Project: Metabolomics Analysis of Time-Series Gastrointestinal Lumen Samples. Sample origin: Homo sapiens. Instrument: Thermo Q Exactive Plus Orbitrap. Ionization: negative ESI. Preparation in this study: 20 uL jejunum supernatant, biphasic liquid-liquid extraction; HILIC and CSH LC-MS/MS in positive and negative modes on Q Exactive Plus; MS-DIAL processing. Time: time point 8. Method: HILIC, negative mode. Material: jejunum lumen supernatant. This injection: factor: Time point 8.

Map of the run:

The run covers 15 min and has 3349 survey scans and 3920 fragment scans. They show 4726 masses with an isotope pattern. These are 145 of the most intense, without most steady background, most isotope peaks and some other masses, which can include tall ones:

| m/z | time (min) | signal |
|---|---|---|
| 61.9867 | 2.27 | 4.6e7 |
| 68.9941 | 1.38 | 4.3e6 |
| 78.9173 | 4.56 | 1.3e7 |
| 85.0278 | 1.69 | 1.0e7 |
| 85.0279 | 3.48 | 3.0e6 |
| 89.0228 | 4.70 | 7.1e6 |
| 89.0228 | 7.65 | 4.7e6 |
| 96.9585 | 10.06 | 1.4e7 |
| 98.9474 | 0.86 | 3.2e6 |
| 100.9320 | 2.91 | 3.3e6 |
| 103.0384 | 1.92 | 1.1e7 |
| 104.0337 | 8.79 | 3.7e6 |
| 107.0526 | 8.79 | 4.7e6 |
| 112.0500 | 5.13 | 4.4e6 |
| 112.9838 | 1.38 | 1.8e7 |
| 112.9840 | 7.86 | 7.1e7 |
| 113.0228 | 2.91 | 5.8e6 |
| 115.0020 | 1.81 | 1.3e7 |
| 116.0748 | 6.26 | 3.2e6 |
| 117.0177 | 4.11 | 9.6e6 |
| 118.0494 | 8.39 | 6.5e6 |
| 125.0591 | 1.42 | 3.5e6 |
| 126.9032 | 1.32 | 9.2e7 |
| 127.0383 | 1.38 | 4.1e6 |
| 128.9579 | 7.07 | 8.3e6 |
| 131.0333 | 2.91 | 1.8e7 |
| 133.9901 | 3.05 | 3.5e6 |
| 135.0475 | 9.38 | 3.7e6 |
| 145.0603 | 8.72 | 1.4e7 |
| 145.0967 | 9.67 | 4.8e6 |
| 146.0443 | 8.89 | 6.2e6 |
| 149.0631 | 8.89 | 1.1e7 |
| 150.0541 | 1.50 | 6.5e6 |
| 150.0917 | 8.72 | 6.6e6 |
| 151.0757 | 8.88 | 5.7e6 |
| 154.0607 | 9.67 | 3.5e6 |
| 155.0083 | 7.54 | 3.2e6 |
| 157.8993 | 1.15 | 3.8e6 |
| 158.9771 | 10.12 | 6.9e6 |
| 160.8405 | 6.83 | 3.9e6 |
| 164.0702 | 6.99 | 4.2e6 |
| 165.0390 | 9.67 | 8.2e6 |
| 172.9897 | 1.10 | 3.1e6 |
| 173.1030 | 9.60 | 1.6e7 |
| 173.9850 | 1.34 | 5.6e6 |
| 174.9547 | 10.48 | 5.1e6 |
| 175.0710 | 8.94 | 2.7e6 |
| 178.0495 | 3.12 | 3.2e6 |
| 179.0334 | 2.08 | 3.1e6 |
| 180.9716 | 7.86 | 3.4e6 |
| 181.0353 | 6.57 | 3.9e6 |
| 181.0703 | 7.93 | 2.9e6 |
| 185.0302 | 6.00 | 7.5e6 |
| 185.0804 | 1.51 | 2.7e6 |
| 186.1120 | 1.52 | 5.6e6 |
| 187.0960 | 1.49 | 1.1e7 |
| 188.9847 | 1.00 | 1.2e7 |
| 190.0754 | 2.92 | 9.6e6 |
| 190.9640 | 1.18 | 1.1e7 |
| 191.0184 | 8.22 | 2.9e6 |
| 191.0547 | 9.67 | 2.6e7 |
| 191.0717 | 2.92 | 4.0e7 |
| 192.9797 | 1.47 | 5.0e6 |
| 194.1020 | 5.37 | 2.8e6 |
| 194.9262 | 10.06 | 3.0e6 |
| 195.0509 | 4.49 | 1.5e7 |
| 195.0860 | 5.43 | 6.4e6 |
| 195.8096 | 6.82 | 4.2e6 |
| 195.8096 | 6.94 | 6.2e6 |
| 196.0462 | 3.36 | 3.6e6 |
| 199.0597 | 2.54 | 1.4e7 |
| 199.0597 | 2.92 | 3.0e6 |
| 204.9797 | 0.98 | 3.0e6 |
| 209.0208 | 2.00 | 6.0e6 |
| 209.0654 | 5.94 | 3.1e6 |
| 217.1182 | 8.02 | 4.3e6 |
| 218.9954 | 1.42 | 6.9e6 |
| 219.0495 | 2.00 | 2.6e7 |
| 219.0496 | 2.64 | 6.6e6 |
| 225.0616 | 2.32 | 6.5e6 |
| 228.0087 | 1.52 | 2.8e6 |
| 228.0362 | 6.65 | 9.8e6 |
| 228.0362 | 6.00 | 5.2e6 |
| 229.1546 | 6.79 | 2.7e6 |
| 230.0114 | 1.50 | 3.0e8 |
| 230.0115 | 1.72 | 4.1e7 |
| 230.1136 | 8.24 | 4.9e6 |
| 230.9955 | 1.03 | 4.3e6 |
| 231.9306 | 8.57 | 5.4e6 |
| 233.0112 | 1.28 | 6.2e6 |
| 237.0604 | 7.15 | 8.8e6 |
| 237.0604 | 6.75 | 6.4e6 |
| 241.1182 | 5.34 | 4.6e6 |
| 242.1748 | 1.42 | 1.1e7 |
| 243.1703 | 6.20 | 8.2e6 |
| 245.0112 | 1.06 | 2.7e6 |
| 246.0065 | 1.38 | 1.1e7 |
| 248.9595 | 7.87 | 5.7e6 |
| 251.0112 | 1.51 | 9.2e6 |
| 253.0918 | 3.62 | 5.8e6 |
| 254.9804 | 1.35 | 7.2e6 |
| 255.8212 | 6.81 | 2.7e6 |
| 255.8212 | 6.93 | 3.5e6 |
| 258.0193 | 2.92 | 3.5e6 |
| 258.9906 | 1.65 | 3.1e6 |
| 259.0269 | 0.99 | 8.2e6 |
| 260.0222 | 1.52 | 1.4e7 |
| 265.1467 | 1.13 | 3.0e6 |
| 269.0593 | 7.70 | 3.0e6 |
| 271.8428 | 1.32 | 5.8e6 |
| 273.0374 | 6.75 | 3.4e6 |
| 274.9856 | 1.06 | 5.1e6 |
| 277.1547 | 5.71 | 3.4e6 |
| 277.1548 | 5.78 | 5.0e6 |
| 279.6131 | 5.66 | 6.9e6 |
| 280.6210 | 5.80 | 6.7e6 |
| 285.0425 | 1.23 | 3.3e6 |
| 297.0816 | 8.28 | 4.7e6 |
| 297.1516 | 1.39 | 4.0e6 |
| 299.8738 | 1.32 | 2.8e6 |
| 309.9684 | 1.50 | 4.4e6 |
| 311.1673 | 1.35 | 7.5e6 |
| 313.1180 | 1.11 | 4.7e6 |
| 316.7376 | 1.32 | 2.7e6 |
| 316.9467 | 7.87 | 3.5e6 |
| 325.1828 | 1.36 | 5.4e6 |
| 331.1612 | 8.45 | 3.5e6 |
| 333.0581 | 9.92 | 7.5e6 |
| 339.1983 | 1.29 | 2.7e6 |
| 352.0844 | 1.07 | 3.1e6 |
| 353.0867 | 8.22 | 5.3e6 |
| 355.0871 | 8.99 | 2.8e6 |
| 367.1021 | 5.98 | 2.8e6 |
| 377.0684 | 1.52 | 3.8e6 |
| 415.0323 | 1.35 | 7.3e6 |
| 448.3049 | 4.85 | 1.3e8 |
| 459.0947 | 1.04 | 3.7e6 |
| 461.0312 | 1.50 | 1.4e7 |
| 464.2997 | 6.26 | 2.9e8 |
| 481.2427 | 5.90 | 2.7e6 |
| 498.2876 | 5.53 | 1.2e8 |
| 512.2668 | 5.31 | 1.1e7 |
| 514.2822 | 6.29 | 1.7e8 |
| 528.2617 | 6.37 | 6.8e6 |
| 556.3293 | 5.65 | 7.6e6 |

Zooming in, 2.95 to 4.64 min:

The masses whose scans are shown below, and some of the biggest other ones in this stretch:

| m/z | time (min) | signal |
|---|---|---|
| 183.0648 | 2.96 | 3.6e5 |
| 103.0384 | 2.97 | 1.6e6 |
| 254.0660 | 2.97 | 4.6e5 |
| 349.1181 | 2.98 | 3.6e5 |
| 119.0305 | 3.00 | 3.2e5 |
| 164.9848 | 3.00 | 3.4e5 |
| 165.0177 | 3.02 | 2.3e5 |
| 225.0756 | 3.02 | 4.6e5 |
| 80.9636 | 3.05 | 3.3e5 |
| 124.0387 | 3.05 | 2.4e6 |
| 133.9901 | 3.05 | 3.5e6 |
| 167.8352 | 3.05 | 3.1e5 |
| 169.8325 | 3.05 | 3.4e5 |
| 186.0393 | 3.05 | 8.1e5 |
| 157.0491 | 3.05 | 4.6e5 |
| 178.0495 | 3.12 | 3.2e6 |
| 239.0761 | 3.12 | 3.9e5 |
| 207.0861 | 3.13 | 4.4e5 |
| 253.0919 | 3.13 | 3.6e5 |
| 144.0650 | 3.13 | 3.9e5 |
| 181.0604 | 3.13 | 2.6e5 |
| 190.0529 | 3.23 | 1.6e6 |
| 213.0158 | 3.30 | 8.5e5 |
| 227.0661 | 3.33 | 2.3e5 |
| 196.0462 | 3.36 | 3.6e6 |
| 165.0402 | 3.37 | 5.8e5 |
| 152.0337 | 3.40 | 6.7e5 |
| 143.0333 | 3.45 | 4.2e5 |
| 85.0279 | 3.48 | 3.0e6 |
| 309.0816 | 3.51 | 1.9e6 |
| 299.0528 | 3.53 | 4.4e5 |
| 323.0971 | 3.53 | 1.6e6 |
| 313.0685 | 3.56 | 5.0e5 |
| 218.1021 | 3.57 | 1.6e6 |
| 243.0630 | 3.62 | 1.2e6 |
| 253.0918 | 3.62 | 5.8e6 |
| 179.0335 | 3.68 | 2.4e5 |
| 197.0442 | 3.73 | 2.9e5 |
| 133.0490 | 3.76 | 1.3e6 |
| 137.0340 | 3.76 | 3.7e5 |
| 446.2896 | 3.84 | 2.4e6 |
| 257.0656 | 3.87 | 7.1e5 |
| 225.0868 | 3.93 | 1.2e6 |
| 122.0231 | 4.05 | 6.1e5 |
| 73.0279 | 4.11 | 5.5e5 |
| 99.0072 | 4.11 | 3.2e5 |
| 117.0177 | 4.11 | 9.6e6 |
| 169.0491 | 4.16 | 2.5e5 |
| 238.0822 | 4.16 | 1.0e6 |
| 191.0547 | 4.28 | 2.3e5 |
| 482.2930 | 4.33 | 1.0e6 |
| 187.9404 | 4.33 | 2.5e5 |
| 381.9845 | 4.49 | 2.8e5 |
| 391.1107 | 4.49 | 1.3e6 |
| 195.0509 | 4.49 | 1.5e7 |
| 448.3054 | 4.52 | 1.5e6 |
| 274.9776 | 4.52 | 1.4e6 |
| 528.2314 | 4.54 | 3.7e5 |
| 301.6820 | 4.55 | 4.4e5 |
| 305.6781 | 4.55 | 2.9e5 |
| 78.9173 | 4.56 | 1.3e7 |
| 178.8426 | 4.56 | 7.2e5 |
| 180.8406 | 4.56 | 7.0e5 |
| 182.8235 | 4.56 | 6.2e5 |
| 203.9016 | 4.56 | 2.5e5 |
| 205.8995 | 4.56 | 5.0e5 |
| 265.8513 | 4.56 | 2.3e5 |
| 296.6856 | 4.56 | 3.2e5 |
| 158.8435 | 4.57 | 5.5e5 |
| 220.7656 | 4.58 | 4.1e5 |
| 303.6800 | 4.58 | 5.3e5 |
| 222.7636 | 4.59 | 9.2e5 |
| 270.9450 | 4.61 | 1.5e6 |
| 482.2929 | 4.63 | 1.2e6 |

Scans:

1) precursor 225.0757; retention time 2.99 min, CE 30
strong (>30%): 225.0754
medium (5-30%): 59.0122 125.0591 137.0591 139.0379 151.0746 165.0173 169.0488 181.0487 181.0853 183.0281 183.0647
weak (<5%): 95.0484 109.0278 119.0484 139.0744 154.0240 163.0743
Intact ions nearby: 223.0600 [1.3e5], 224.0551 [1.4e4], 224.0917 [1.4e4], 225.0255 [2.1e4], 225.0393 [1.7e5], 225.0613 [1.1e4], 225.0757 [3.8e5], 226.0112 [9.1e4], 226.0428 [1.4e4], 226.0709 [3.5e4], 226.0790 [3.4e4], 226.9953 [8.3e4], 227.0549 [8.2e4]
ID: C11H13O5-; most likely C11H14O5 as [M-H]-. No structure assigned. (p = 0.92).
Fragment ions: 59.0122 C2H3O2- | 95.0484 C6H7O- | 109.0278 C6H5O2- | 119.0484 C8H7O- | 125.0591 C7H9O2- | 137.0591 C8H9O2- (C3H4O3 lost) | 139.0379 C7H7O3- (C4H6O2 lost) | 139.0744 C8H11O2- (C3H2O3 lost) | 151.0746 C9H11O2- (C2H2O3 lost) | 163.0743 C10H11O2- (CH2O3 lost) | 165.0173 C8H5O4- (C3H8O lost) | 169.0488 C8H9O4- (C3H4O lost) | 181.0487 C9H9O4- (C2H4O lost) | 181.0853 C10H13O3- (CO2 lost) | 183.0281 C8H7O5- (C3H6 lost) | 183.0647 C9H11O4- (C2H2O lost) | 225.0754 C11H13O5- (precursor)

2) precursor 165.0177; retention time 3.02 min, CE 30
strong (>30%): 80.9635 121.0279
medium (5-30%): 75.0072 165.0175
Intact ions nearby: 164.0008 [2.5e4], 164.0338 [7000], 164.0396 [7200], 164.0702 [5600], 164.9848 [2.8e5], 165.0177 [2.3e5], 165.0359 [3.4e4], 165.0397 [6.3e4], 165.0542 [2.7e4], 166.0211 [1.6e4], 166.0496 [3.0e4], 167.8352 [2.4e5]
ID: C8H5O4-; most likely C8H6O4 as [M-H]-. No structure assigned. The spectrum may be mixed.

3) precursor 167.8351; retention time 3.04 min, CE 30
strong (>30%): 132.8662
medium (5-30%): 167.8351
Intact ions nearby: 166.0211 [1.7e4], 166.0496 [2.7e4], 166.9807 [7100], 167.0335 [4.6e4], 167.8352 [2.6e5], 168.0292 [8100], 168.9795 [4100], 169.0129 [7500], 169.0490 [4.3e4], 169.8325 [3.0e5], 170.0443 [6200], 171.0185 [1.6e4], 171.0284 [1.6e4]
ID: Reads as inorganic or metal-containing ion. (p = 0.65)

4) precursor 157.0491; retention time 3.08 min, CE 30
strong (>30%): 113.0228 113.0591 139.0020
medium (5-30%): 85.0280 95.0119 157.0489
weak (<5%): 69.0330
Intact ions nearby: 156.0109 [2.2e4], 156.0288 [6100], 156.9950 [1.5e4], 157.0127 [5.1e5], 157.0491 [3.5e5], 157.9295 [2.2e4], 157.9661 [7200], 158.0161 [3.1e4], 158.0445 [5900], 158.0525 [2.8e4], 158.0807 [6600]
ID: C7H9O4-; most likely C7H10O4 as [M-H]-. No structure assigned. (p = 0.81) The spectrum may be mixed.
Fragment ions: 85.0280 C4H5O2- (C3H4O2 lost) | 95.0119 C5H3O2- (C2H6O2 lost) | 113.0228 C5H5O3- (C2H4O lost) | 113.0591 C6H9O2- (CO2 lost) | 157.0489 C7H9O4- (precursor)

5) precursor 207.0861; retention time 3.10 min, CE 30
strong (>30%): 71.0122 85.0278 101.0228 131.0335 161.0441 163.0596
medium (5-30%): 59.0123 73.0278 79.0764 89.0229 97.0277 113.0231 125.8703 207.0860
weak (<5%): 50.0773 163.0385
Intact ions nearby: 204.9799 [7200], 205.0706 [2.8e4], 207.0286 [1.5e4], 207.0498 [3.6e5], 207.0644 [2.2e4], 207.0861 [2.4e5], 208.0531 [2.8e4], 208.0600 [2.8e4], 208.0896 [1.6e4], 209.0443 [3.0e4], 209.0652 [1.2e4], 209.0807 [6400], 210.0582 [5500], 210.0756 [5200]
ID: C8H15O6-; most likely C8H16O6 as [M-H]-. No structure assigned. (p = 0.95).
Ranked candidates for C8H16O6 [M-H]-: 6-ethenoxyhexane-1,2,3,4,5-pentol, C=COCC(O)C(O)C(O)C(O)CO, p=0.44 | CC1OCC(O)C(C(O)C(O)CO)O1, p=0.04 | 1-(1,3-dioxolan-2-yl)pentane-1,2,3,4-tetrol, CC(O)C(O)C(O)C(O)C1OCCO1, p=0.03 | none of these, p=0.49
Fragment ions: 59.0123 C2H3O2- | 71.0122 C3H3O2- | 73.0278 C3H5O2- | 85.0278 C4H5O2- | 89.0229 C3H5O3- | 97.0277 C5H5O2- | 101.0228 C4H5O3- | 113.0231 C5H5O3- | 131.0335 C5H7O4- (C3H8O2 lost) | 161.0441 C6H9O5- (C2H6O lost) | 163.0596 C6H11O5- (C2H4O lost) | 207.0860 C8H15O6- (precursor)

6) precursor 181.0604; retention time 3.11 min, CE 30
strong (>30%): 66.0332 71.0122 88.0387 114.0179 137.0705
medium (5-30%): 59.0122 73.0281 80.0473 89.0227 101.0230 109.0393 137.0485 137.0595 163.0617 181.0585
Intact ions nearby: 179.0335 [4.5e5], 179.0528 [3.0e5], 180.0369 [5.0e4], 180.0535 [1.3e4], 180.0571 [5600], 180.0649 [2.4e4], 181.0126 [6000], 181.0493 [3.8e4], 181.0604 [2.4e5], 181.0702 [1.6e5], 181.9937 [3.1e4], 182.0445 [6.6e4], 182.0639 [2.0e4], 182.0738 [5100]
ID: C8H9N2O3-; most likely C8H10N2O3 as [M-H]-. No structure assigned. (p = 0.85).
Ranked candidates for C8H10N2O3 [M-H]-: 2-(1H-pyrrole-2-carbonylamino)propanoic acid, CC(NC(=O)c1ccc[nH]1)C(=O)O, p=0.06 | 2-(1H-pyrrole-3-carbonylamino)propanoic acid, CC(NC(=O)c1cc[nH]c1)C(=O)O (in silico), p=0.04 | none of these, p=0.90
Fragment ions: 59.0122 C2H3O2- | 66.0332 C4H4N- | 71.0122 C3H3O2- | 73.0281 C3H5O2- | 88.0387 C3H6NO2- (C5H3NO lost) | 89.0227 C3H5O3- (C5H4N2 lost) | 101.0230 C4H5O3- (C4H4N2 lost) | 109.0393 C5H5N2O- (C3H4O2 lost) | 114.0179 C4H4NO3- (C4H5N lost) | 137.0705 C7H9N2O- (CO2 lost) | 181.0585 C8H9N2O3- (precursor)

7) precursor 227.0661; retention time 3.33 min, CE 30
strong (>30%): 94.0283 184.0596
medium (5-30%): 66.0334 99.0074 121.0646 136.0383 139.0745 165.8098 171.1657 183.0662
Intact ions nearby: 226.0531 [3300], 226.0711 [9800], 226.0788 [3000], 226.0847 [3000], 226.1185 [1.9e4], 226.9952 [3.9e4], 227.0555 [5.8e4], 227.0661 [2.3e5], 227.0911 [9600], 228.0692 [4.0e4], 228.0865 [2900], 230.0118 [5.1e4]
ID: [M-H]- of C9H12N2O5, probably deoxyuridine, O=c1ccn(C2CC(O)C(CO)O2)c(=O)[nH]1. (p = 0.90).
Ranked candidates for C9H12N2O5 [M-H]-: deoxyuridine, O=c1ccn(C2CC(O)C(CO)O2)c(=O)[nH]1, p=0.90 | none of these, p=0.10
Fragment ions: 66.0334 C4H4N- | 94.0283 C5H4NO- | 99.0074 C4H3O3- | 121.0646 C8H9O- | 136.0383 C7H6NO2- (C2H5NO3 lost) | 139.0745 C8H11O2- (CN2O3 lost) | 184.0596 C8H10NO4- (HNCO lost)

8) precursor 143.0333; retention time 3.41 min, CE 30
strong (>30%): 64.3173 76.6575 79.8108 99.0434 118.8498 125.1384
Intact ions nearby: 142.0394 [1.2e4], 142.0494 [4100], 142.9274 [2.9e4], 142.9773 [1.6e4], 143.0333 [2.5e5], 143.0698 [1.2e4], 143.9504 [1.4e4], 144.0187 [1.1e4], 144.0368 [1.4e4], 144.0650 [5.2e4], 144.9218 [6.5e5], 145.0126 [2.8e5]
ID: Ion formula probably C6H7O4-. Much of the strong signal is not assigned to this ion.

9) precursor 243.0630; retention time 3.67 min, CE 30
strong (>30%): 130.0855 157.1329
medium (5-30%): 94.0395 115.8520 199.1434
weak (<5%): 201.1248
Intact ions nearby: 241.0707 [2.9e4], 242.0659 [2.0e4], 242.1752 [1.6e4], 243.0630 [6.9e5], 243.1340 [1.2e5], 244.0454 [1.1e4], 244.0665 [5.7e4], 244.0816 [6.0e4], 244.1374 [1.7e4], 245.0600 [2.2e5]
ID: Ion formula probably C8H16ClO6-. Another ion of the same compound would help confirm this.

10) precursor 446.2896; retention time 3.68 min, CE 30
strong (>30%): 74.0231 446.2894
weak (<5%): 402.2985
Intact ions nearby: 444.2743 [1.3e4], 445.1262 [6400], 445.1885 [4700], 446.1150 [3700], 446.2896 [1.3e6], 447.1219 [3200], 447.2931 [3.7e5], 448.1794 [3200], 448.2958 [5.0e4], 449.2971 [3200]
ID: Ion formula probably C26H40NO5-. (p = 0.62).
Ranked candidates for C26H41NO5 [M-H]-: 7-oxo-glycolithocholate, CC(CCC(=O)NCC(=O)O)C1CCC2C3C(=O)CC4CC(O)CCC4(C)C3CCC12C, p=0.21 | CC(CCC(=O)NCC(=O)O)C1CCC2C3CCC4CC(=O)CCC4(C)C3CC(O)C12C (in silico), p=0.04 | none of these, p=0.75
Fragment ions: 74.0231 C2H4NO2- | 402.2985 C25H40NO3- (CO2 lost) | 446.2894 C26H40NO5- (precursor)

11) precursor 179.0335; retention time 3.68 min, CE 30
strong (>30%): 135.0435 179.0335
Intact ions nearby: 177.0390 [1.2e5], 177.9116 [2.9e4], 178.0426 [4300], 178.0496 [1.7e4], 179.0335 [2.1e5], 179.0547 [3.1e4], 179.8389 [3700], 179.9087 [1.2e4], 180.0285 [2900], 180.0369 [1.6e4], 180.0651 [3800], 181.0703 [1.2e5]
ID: C9H7O4-; most likely C9H8O4 as [M-H]-. No structure assigned. A better scan would help confirm this. (p = 0.85).
Ranked candidates for C9H8O4 [M-H]-: Caffeic acid, O=C(O)C=Cc1ccc(O)c(O)c1, p=0.28 | COC(=O)c1ccc(C(=O)O)cc1, p=0.04 | 2,3-Dihydroxycinnamic acid, O=C(O)C=Cc1cccc(O)c1O, p=0.04 | none of these, p=0.64
Fragment ions: 135.0435 C8H7O2- (CO2 lost) | 179.0335 C9H7O4- (precursor)

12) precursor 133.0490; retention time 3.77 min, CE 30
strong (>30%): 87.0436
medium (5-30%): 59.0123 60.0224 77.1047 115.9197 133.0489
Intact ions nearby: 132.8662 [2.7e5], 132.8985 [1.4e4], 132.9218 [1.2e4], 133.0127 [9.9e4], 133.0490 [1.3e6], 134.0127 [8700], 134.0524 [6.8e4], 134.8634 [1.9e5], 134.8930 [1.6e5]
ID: Ion formula probably C5H9O4-. (p = 0.76).
Fragment ions: 59.0123 C2H3O2- (C3H6O2 lost) | 87.0436 C4H7O2- (CH2O2 lost) | 133.0489 C5H9O4- (precursor)

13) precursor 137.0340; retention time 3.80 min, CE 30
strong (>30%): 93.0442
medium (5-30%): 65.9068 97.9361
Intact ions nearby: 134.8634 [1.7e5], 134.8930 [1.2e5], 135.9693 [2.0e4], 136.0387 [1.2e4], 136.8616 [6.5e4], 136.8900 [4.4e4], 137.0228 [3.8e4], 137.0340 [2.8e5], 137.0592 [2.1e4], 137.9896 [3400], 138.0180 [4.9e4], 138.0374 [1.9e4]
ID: Ion formula probably C6H5N2O2-. (p = 0.51).
Ranked candidates for C6H6N2O2 [M-H]-: Urocanic acid, O=C(O)C=Cc1cnc[nH]1, p=0.27 | none of these, p=0.73
Fragment ions: 93.0442 C5H5N2- (CO2 lost)

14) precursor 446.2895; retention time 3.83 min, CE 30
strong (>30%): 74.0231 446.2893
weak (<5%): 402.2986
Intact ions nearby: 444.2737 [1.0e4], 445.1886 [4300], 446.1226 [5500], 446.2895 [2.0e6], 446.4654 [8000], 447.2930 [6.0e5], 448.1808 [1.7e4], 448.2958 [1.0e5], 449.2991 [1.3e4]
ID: Ion formula probably C26H40NO5-. (p = 0.62).
Ranked candidates for C26H41NO5 [M-H]-: 7-oxo-glycolithocholate, CC(CCC(=O)NCC(=O)O)C1CCC2C3C(=O)CC4CC(O)CCC4(C)C3CCC12C, p=0.21 | CC(CCC(=O)NCC(=O)O)C1CCC2C3CCC4CC(=O)CCC4(C)C3CC(O)C12C (in silico), p=0.04 | none of these, p=0.75
Fragment ions: 74.0231 C2H4NO2- | 402.2986 C25H40NO3- (CO2 lost) | 446.2893 C26H40NO5- (precursor)

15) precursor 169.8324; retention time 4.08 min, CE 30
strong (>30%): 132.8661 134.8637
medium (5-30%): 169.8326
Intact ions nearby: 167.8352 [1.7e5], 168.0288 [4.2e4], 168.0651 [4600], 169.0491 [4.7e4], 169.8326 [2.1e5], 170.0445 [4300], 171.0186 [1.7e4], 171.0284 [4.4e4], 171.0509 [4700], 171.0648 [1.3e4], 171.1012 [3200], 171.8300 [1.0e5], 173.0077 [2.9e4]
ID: Reads as inorganic or metal-containing ion. A better scan would help confirm this. (p = 0.78)

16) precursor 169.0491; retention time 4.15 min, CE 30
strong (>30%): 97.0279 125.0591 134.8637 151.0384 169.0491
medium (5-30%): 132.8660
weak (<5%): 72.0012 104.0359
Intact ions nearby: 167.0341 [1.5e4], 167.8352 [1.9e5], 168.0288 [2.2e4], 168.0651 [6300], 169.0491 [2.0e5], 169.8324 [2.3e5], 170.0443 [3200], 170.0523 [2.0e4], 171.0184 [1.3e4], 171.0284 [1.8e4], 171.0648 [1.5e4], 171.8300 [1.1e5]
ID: C8H9O4-; most likely C8H10O4 as [M-H]-. No structure assigned. (p = 0.79).
Ranked candidates for C8H10O4 [M-H]-: cyclohex-4-ene-1,2-dicarboxylic acid, O=C(O)C1CC=CCC1C(=O)O, p=0.08 | Ficifuranone B, CC1=C(CCC(=O)O)COC1=O, p=0.06 | none of these, p=0.86
Fragment ions: 97.0279 C5H5O2- (C3H4O2 lost) | 125.0591 C7H9O2- (CO2 lost) | 151.0384 C8H7O3- (H2O lost) | 169.0491 C8H9O4- (precursor)

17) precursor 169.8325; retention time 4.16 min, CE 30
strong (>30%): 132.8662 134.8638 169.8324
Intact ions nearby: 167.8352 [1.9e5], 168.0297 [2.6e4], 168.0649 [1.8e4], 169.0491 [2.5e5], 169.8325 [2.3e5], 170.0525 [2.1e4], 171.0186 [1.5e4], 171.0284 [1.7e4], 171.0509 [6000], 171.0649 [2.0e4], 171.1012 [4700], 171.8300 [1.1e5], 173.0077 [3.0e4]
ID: Reads as inorganic or metal-containing ion. A better scan would help confirm this. (p = 0.78)

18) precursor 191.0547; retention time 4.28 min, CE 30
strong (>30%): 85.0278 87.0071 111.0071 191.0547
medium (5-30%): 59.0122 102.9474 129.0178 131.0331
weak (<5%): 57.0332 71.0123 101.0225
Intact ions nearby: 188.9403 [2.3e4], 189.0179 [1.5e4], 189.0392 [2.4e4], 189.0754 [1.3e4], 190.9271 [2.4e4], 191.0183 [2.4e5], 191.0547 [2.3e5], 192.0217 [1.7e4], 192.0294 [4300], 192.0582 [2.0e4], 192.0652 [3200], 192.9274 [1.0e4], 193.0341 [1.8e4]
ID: Ion formula probably C7H11O6-. (p = 0.50) The spectrum may be mixed.
Fragment ions: 59.0122 C2H3O2- | 71.0123 C3H3O2- | 85.0278 C4H5O2- | 87.0071 C3H3O3- | 101.0225 C4H5O3- (C3H6O3 lost) | 111.0071 C5H3O3- | 129.0178 C5H5O4- (C2H6O2 lost) | 131.0331 C5H7O4- (C2H4O2 lost) | 191.0547 C7H11O6- (precursor)

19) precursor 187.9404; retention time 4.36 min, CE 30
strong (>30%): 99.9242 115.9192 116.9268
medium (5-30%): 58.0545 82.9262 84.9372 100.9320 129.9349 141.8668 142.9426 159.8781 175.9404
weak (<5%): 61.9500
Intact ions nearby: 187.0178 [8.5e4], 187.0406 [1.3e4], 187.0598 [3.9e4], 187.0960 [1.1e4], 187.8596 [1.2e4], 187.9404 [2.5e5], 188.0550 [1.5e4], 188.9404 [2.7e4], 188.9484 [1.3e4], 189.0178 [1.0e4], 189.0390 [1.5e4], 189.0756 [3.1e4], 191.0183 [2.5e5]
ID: Reads as inorganic or metal-containing ion. (p = 0.80)

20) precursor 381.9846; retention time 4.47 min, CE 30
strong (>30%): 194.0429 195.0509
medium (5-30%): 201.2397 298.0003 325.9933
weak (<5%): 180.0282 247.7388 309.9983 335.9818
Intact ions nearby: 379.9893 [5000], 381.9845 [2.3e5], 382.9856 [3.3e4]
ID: Formula candidates: C14H10NO8P2-, score 0.10.

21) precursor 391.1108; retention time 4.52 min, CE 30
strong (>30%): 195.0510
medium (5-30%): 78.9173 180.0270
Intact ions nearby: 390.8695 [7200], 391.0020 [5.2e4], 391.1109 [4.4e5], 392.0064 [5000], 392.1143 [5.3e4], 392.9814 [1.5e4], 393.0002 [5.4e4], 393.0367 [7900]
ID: Ion formula probably C14H15N8O6-. A better scan would help confirm this. (p = 0.80).
Fragment ions: 195.0510 C7H7N4O3-

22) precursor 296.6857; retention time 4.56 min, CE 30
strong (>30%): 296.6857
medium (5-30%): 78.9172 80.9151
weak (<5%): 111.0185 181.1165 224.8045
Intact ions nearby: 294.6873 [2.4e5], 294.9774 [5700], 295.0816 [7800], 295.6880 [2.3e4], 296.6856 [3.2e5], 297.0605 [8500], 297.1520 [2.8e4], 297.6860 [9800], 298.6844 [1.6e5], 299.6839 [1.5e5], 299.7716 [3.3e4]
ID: Reads as inorganic or metal-containing ion. (p = 0.65)

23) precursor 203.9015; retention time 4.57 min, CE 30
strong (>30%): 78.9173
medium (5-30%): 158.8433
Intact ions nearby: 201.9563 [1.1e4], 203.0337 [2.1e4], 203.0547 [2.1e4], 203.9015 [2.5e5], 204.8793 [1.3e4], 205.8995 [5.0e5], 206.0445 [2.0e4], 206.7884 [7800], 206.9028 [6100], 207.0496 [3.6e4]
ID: Reads as inorganic or metal-containing ion. (p = 0.65)

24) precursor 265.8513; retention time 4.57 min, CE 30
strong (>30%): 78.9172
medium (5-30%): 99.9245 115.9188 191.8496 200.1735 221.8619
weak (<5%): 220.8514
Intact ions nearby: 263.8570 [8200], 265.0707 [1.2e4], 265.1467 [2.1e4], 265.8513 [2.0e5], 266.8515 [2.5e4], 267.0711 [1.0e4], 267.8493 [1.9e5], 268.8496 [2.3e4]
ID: Reads as inorganic or metal-containing ion. (p = 0.80)

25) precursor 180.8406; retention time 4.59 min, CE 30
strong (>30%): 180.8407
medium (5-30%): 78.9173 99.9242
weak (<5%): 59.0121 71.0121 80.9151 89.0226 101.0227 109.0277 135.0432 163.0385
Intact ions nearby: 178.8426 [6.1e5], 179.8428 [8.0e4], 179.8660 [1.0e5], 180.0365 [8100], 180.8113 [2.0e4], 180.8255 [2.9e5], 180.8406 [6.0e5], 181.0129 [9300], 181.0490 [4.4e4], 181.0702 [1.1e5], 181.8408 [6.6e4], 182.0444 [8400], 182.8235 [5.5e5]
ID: Not annotated.

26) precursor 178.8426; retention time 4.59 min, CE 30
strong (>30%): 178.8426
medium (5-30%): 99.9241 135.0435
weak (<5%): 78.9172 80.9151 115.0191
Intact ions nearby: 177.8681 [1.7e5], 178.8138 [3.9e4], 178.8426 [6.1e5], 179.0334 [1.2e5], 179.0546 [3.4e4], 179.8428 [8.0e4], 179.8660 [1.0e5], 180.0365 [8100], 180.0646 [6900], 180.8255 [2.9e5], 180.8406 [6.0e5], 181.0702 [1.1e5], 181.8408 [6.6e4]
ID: Reads as inorganic or metal-containing ion. (p = 0.80)

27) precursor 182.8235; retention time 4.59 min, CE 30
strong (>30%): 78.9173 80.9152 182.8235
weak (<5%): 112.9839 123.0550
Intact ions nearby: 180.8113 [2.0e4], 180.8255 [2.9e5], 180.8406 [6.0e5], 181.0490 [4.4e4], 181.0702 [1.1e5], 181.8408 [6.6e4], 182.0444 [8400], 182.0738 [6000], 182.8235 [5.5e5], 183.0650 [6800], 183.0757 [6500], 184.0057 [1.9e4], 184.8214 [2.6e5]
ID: Reads as inorganic or metal-containing ion. (p = 0.80)

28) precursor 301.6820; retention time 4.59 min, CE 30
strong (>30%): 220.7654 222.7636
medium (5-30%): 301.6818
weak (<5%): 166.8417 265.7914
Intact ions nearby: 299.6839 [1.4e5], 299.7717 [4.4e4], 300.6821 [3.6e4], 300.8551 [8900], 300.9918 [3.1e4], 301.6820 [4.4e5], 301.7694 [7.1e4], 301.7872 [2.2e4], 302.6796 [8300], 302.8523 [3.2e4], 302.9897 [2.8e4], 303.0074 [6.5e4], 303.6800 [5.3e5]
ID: Reads as inorganic or metal-containing ion. (p = 0.80)

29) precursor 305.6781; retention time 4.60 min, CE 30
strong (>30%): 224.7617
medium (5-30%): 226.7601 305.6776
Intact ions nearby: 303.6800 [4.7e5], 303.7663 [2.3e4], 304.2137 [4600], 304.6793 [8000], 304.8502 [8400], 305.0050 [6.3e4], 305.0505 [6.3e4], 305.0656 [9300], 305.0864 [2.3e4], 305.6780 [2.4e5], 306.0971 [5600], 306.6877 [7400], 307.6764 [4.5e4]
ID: Reads as inorganic or metal-containing ion. A better scan would help confirm this. (p = 0.78)

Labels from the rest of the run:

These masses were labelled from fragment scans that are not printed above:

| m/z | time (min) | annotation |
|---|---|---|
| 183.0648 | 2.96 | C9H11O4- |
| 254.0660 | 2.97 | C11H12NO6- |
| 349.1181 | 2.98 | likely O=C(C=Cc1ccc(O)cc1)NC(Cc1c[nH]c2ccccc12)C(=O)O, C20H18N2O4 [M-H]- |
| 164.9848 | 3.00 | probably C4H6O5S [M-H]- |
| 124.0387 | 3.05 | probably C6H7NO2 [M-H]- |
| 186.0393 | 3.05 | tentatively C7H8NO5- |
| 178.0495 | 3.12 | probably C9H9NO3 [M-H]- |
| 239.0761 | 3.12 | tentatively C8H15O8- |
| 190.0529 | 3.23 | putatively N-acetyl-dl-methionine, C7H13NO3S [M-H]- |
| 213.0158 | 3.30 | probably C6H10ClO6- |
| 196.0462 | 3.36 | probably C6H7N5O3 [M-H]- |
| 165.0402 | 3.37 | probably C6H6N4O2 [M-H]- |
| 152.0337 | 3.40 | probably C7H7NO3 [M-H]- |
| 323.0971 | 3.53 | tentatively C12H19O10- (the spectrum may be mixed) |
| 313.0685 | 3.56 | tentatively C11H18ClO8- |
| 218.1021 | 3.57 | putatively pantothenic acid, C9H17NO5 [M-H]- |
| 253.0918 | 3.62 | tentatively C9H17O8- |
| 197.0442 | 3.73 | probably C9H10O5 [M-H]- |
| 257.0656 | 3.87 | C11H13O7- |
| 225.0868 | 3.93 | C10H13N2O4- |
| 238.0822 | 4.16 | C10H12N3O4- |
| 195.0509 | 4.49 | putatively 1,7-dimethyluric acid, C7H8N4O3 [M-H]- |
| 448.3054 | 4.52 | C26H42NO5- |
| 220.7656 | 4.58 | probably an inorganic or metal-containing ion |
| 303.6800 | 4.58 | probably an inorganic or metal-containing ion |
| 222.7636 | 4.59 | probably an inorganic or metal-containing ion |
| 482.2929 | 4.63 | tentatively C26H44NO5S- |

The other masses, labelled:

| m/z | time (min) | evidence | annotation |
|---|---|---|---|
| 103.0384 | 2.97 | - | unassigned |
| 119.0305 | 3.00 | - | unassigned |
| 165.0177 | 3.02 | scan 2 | probably C8H6O4 [M-H]- (the spectrum may be mixed) |
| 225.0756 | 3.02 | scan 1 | probably C11H14O5 [M-H]- |
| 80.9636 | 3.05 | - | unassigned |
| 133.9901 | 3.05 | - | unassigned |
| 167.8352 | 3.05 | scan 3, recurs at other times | probably an inorganic or metal-containing ion (perhaps background, or a peak's tail) |
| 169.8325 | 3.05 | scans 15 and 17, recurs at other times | probably an inorganic or metal-containing ion (perhaps background, or a peak's tail) |
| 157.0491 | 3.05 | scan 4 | probably C7H10O4 [M-H]- (the spectrum may be mixed) |
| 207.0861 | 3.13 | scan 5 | probably C8H16O6 [M-H]- |
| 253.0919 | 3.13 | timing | probably [M+HCOO]- of the molecule that gives 207.0861 (C8H16O6) |
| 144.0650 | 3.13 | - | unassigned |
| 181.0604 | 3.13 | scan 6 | probably C8H10N2O3 [M-H]- |
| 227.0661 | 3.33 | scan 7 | likely deoxyuridine, C9H12N2O5 [M-H]- |
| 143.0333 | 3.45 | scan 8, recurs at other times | tentatively C6H7O4- (the spectrum may be mixed) (perhaps background, or a peak's tail) |
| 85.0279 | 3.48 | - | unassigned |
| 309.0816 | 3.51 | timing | probably [M+HCOO]- of the molecule that gives 323.0971 (tentatively C10H16O8) |
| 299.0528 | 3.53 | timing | probably [M+Cl]- of the molecule that gives 323.0971 (tentatively C10H16O8) |
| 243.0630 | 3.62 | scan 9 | tentatively C8H16ClO6- |
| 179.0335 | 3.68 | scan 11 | probably C9H8O4 [M-H]- |
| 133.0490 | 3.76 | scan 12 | tentatively C5H9O4- |
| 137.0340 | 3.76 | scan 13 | tentatively C6H5N2O2- |
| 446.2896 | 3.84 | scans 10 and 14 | tentatively C26H40NO5- |
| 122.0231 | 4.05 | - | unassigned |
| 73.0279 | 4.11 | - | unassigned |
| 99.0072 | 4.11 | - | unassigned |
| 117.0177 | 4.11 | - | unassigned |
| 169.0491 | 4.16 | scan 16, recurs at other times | probably C8H10O4 [M-H]- (perhaps background, or a peak's tail) |
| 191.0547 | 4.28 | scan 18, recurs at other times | tentatively C7H11O6- (the spectrum may be mixed) (perhaps background, or a peak's tail) |
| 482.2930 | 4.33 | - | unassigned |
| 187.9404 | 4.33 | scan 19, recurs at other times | probably an inorganic or metal-containing ion (perhaps background, or a peak's tail) |
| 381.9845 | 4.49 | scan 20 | unassigned |
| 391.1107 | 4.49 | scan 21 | tentatively C14H15N8O6- |
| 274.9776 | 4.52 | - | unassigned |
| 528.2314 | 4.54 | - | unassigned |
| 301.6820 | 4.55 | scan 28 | probably an inorganic or metal-containing ion |
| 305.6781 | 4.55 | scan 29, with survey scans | probably an isotope peak of 303.6800 |
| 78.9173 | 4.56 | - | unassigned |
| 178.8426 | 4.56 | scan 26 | probably an inorganic or metal-containing ion |
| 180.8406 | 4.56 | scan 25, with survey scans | probably an isotope peak of 178.8426 |
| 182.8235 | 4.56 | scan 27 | probably an inorganic or metal-containing ion |
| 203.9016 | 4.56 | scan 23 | probably an inorganic or metal-containing ion |
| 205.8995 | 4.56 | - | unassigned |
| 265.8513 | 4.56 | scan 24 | probably an inorganic or metal-containing ion |
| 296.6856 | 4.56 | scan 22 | probably an inorganic or metal-containing ion |
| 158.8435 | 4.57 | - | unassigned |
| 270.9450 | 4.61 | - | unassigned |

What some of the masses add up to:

- At 3.13 min, 2 masses probably come from one molecule, C8H16O6: 207.0861 [M-H]- and 253.0919 [M+HCOO]-.
- At 3.53 min, 3 masses probably come from one molecule, C10H16O8: 323.0971 [M+CH3COO]-, 309.0816 [M+HCOO]- and 299.0528 [M+Cl]-.